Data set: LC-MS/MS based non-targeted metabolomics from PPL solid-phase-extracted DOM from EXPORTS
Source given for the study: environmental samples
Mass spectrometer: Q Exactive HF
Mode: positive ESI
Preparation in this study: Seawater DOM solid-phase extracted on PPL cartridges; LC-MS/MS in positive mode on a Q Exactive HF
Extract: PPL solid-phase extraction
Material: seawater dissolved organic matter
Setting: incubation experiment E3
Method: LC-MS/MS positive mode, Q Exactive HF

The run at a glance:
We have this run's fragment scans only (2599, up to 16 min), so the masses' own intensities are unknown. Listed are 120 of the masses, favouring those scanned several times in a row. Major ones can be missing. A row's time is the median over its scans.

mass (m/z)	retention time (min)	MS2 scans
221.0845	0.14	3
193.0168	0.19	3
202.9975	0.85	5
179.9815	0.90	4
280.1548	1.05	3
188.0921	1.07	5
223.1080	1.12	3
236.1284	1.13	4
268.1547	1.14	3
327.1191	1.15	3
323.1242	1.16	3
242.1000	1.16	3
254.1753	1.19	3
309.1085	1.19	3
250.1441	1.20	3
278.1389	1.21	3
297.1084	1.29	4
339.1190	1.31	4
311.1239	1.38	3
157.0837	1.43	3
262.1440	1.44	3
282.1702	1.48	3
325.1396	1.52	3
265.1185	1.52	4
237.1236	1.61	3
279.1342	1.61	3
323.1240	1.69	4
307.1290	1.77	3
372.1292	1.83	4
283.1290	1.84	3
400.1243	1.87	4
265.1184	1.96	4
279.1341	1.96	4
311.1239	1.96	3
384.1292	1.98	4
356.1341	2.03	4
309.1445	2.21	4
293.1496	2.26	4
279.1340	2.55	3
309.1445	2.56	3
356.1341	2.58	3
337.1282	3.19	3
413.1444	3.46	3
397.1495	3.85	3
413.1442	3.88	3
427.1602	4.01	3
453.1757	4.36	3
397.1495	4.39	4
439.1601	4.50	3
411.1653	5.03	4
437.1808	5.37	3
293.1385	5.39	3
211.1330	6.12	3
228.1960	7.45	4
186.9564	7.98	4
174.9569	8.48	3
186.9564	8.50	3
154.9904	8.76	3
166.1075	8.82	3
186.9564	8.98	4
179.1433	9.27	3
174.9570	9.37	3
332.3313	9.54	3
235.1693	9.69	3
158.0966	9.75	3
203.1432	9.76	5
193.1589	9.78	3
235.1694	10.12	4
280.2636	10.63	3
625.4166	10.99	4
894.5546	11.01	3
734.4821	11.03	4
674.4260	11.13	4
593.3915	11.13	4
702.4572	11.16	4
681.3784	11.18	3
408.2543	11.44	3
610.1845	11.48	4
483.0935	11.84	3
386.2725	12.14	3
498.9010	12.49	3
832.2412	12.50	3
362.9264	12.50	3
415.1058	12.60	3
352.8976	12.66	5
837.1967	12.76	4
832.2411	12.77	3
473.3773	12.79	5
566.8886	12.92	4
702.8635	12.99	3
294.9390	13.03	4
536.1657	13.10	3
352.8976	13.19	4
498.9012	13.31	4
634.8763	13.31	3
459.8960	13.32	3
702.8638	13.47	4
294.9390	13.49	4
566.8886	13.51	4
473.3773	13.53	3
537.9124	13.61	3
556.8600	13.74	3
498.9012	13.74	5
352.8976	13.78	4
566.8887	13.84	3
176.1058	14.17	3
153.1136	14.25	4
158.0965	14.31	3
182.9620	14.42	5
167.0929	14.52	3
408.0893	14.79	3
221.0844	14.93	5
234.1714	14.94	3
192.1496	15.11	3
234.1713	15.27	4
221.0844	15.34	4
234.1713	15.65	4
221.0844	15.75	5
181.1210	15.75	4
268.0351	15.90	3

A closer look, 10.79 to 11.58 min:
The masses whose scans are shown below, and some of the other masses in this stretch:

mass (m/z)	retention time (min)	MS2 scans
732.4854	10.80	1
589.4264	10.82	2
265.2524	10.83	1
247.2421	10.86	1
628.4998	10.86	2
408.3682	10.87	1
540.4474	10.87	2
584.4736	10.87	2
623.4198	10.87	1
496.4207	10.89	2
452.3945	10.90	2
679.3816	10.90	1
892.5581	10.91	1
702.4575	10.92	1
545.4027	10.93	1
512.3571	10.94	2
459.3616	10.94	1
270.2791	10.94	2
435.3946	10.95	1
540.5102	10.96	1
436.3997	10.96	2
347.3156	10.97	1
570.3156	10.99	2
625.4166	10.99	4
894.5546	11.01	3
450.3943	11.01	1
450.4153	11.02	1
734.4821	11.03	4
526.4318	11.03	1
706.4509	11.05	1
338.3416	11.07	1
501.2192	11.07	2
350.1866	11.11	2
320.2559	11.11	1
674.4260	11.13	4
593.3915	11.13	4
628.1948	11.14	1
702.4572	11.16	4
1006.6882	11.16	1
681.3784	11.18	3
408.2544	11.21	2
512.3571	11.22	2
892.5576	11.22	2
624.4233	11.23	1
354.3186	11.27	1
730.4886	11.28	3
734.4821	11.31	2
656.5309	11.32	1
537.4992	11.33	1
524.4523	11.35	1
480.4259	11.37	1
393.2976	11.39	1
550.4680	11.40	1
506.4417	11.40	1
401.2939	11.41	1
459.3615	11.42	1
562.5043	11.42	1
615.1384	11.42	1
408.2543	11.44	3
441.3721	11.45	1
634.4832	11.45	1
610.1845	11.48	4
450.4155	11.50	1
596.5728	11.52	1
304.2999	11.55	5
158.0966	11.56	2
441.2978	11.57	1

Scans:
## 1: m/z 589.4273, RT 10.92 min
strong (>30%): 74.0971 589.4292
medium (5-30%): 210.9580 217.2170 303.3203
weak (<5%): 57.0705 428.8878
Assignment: Ion formula probably C30H62NaO9+. This ion alone may not settle the call. Much of the strong signal is not assigned to this ion.

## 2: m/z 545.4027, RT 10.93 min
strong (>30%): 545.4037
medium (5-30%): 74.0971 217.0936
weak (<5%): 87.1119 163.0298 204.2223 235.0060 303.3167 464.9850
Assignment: Ion formula C28H58NaO8+; adduct and structure open. This ion alone may not settle the call.

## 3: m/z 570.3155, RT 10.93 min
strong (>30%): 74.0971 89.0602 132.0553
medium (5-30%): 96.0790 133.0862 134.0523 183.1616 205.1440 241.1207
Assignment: Fragments with one fitting formula: 133.0862 C6H13O3+, 89.0602 C4H9O2+, 74.0971 C4H12N+.

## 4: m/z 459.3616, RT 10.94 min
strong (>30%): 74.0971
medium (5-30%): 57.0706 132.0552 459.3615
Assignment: Formula candidates: C25H51N2O3S+, score 0.14. Fragments with one fitting formula: 74.0971 C4H12N+, 57.0706 C4H9+.

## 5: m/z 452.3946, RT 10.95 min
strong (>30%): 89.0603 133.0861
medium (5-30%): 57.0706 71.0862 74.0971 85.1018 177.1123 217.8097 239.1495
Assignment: [M+NH4]+ of C24H50O6; a weak lead is CCCCCCCCCCCCCCOCCOCCOCCOCCOCCO or something close to it. Estimated probability 0.54. Likely class: Organooxygen compounds.
Assigned peaks: 57.0706 C4H9+; 71.0862 C5H11+; 85.1018 C6H13+; 239.1495 C10H23O6+

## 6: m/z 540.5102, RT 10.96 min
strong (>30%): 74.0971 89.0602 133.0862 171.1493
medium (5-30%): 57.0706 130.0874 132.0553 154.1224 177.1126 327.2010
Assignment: Fragments with one fitting formula: 133.0862 C6H13O3+, 89.0602 C4H9O2+, 74.0971 C4H12N+, 57.0706 C4H9+.

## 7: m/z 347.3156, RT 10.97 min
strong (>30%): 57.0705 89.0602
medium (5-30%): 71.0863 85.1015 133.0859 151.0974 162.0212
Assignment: Likely 2-[2-(2-tetradecoxyethoxy)ethoxy]ethanol, CCCCCCCCCCCCCCOCCOCCOCCO or a close isomer (C20H42O4, [M+H]+). Estimated probability 0.71. Likely class: Organooxygen compounds.
Assigned peaks: 57.0705 C4H9+; 71.0863 C5H11+; 85.1015 C6H13+; 151.0974 C6H15O4+ (loss of C14H28)

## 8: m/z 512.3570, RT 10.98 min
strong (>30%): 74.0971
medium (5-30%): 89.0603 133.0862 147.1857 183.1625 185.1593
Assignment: Formula candidates: C28H50NO7+, score 0.18. Fragments with one fitting formula: 133.0862 C6H13O3+, 89.0603 C4H9O2+, 74.0971 C4H12N+.

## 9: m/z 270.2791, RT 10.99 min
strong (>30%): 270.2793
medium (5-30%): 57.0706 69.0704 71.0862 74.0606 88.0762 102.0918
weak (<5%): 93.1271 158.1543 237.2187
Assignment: [M+H]+ of C17H35NO; a weak lead is Heptadecanamide, CCCCCCCCCCCCCCCCC(N)=O or something close to it. Estimated probability 0.56. Likely class: Fatty Acyls.
Assigned peaks: 57.0706 C4H9+; 69.0704 C5H9+; 71.0862 C5H11+ (loss of C12H25NO); 74.0606 C3H8NO+ (loss of C14H28); 88.0762 C4H10NO+ (loss of C13H26); 102.0918 C5H12NO+ (loss of C12H24); 158.1543 C9H20NO+ (loss of C8H16); 270.2793 precursor

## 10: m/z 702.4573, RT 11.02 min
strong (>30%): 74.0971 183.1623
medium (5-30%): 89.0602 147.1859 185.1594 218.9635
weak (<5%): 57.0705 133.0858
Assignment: Ion formula probably C40H64NO9+. This ion alone may not settle the call. Estimated probability 0.52.
Assigned peaks: 57.0705 C4H9+; 74.0971 C4H12N+

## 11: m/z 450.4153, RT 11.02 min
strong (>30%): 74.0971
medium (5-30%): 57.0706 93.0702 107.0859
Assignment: Fragments with one fitting formula: 107.0859 C8H11+, 93.0702 C7H9+, 74.0971 C4H12N+, 57.0706 C4H9+.

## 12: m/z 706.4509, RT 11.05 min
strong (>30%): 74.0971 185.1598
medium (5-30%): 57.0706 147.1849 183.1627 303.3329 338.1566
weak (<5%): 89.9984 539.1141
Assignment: Fragments with one fitting formula: 74.0971 C4H12N+, 57.0706 C4H9+.

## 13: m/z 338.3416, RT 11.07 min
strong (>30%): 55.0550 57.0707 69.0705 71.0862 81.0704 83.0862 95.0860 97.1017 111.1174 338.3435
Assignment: Ion C22H44NO+, likely [M+H]+ of C22H43NO; structure open. Estimated probability 0.93. Likely class: Fatty Acyls.
Assigned peaks: 55.0550 C4H7+; 57.0707 C4H9+; 69.0705 C5H9+; 71.0862 C5H11+; 81.0704 C6H9+; 83.0862 C6H11+; 95.0860 C7H11+; 97.1017 C7H13+; 111.1174 C8H15+; 338.3435 precursor

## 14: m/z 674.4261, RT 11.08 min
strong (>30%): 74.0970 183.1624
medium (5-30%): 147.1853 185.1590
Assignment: Formula candidates: C38H60NO9+, score 0.50. Fragments with one fitting formula: 74.0970 C4H12N+.

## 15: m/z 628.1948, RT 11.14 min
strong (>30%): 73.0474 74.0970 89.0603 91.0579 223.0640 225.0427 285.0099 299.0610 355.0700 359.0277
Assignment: Reads as siloxane background ion. Estimated probability 0.95.

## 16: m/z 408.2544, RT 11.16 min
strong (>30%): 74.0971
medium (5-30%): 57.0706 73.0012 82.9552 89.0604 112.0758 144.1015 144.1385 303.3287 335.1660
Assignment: Formula candidates: C26H34NO3+, score 0.40. Fragments with one fitting formula: 144.1385 C8H18NO+, 112.0758 C6H10NO+, 89.0604 C4H9O2+, 74.0971 C4H12N+, 57.0706 C4H9+.

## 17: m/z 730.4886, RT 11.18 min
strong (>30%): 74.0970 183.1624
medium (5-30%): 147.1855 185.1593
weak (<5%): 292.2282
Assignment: Formula candidates: C42H68NO9+, score 0.43. Fragments with one fitting formula: 74.0970 C4H12N+.

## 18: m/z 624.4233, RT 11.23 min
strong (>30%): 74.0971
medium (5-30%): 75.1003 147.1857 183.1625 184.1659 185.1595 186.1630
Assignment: Formula candidates: C31H63NO9P+, score 0.15. Fragments with one fitting formula: 74.0971 C4H12N+.

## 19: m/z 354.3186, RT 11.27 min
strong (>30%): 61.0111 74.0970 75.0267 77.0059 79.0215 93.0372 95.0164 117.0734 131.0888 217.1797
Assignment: Fragments with one fitting formula: 74.0970 C4H12N+.

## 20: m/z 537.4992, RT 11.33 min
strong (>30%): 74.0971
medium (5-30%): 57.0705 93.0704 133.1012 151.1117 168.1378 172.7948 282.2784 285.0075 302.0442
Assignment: Formula candidates: C33H65N2O3+, score 0.77. If right, neutral C33H64N2O3, [M+H]+. If C33H65N2O3+: assigned ions: 151.1117 C10H15O+, 133.1012 C10H13+, 93.0704 C7H9+, 74.0971 C4H12N+, 57.0705 C4H9+.

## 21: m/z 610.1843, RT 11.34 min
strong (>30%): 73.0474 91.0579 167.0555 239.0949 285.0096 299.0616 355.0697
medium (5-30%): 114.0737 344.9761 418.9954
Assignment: Reads as siloxane background ion. Estimated probability 0.95.

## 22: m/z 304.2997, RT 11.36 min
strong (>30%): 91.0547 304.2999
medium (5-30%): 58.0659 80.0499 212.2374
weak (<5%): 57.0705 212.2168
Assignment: [M]+ of C21H38N; a weak lead is Benzododecinium, CCCCCCCCCCCC[N+](C)(C)Cc1ccccc1 or something close to it. Estimated probability 0.69.
Assigned peaks: 57.0705 C4H9+; 58.0659 C3H8N+; 80.0499 C5H6N+; 91.0547 C7H7+; 212.2374 C14H30N+ (loss of C7H8); 304.2999 precursor

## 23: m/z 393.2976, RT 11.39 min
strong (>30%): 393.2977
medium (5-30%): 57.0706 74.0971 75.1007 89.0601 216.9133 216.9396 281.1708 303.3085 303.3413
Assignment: Ion formula C22H42NaO4+; adduct and structure open. This ion alone may not settle the call.

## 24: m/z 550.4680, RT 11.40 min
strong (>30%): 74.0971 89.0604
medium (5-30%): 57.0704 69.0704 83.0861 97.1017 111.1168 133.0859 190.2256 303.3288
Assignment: Ion formula probably C30H64NO7+. Estimated probability 0.84.
Assigned peaks: 57.0704 C4H9+; 69.0704 C5H9+; 83.0861 C6H11+; 97.1017 C7H13+; 111.1168 C8H15+

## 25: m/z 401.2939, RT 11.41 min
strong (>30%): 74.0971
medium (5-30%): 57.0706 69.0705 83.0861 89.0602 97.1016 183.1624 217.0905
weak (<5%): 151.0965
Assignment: Fragments with one fitting formula: 97.1016 C7H13+, 89.0602 C4H9O2+, 83.0861 C6H11+, 74.0971 C4H12N+, 69.0705 C5H9+, 57.0706 C4H9+.

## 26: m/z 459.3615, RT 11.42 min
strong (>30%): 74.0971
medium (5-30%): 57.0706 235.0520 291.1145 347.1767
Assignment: Formula candidates: C25H51N2O3S+, score 0.11. Fragments with one fitting formula: 74.0971 C4H12N+, 57.0706 C4H9+.

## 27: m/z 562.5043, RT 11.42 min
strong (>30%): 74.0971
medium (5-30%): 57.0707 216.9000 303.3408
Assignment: Formula candidates: C32H68NO6+, score 0.49. Fragments with one fitting formula: 74.0971 C4H12N+.

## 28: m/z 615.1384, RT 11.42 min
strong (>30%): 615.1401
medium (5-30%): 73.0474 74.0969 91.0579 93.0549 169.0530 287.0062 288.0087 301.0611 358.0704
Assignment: Fragments with one fitting formula: 93.0549 C3H9O3+, 74.0969 C4H12N+.

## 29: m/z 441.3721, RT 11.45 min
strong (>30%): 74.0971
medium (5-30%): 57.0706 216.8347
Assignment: Fragments with one fitting formula: 74.0971 C4H12N+, 57.0706 C4H9+.

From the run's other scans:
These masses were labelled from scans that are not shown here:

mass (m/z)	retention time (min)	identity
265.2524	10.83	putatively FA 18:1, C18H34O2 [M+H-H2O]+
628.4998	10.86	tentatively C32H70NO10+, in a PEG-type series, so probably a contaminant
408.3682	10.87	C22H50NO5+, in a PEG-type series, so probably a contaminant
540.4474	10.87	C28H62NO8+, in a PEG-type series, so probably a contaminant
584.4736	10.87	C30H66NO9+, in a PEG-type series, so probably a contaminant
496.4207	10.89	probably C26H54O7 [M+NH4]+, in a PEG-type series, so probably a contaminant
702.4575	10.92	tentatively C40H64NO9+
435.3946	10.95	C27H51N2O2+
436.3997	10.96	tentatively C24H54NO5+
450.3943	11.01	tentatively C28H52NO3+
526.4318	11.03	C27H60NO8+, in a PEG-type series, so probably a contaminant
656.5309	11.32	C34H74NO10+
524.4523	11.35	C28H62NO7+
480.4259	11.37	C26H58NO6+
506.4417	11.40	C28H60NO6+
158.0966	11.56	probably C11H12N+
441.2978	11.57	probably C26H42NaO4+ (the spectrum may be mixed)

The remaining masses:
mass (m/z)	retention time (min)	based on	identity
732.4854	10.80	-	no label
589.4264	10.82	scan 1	tentatively C30H62NaO9+ (the spectrum may be mixed)
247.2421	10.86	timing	probably [M+H-2H2O]+ of the molecule that gives 265.2524 (putatively FA 18:1)
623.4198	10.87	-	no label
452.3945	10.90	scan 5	tentatively CCCCCCCCCCCCCCOCCOCCOCCOCCOCCO or an isomer, C24H50O6 [M+NH4]+, usually a lab contaminant
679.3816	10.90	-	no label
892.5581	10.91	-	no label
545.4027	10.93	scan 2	probably C28H58NaO8+
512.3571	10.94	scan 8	no label
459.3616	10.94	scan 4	no label
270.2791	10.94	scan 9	tentatively Heptadecanamide or an isomer, C17H35NO [M+H]+, usually a lab contaminant
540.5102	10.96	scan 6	no label
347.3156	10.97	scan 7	likely 2-[2-(2-tetradecoxyethoxy)ethoxy]ethanol or an isomer, C20H42O4 [M+H]+, usually a lab contaminant
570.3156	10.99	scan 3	no label
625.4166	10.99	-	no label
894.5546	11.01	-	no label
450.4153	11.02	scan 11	no label
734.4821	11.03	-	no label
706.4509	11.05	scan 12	no label
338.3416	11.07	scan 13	probably C22H43NO [M+H]+
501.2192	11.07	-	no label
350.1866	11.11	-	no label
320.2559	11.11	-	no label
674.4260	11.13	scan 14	no label
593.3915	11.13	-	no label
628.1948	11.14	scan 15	probably a siloxane background ion
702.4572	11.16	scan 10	tentatively C40H64NO9+
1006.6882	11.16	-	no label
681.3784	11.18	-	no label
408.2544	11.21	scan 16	no label
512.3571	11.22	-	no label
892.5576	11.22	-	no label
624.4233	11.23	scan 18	no label
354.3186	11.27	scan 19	no label
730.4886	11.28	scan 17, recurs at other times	no label (perhaps background, or a peak's tail)
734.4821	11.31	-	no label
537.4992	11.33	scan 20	no label
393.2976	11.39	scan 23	probably C22H42NaO4+
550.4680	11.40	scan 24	tentatively C30H64NO7+
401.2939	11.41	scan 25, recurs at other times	no label (perhaps background, or a peak's tail)
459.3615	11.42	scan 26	no label
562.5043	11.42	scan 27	no label
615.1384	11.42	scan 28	no label
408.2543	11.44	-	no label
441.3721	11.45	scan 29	no label
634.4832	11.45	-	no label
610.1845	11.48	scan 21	probably a siloxane background ion
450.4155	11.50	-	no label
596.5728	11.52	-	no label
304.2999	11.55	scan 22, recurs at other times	tentatively Benzododecinium or an isomer, C21H38N [M]+, usually a lab contaminant (perhaps background, or a peak's tail)

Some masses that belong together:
- At 10.83 min, 2 masses probably come from one molecule, putatively FA 18:1 (C18H34O2): 265.2524 [M+H-H2O]+ and 247.2421 [M+H-2H2O]+.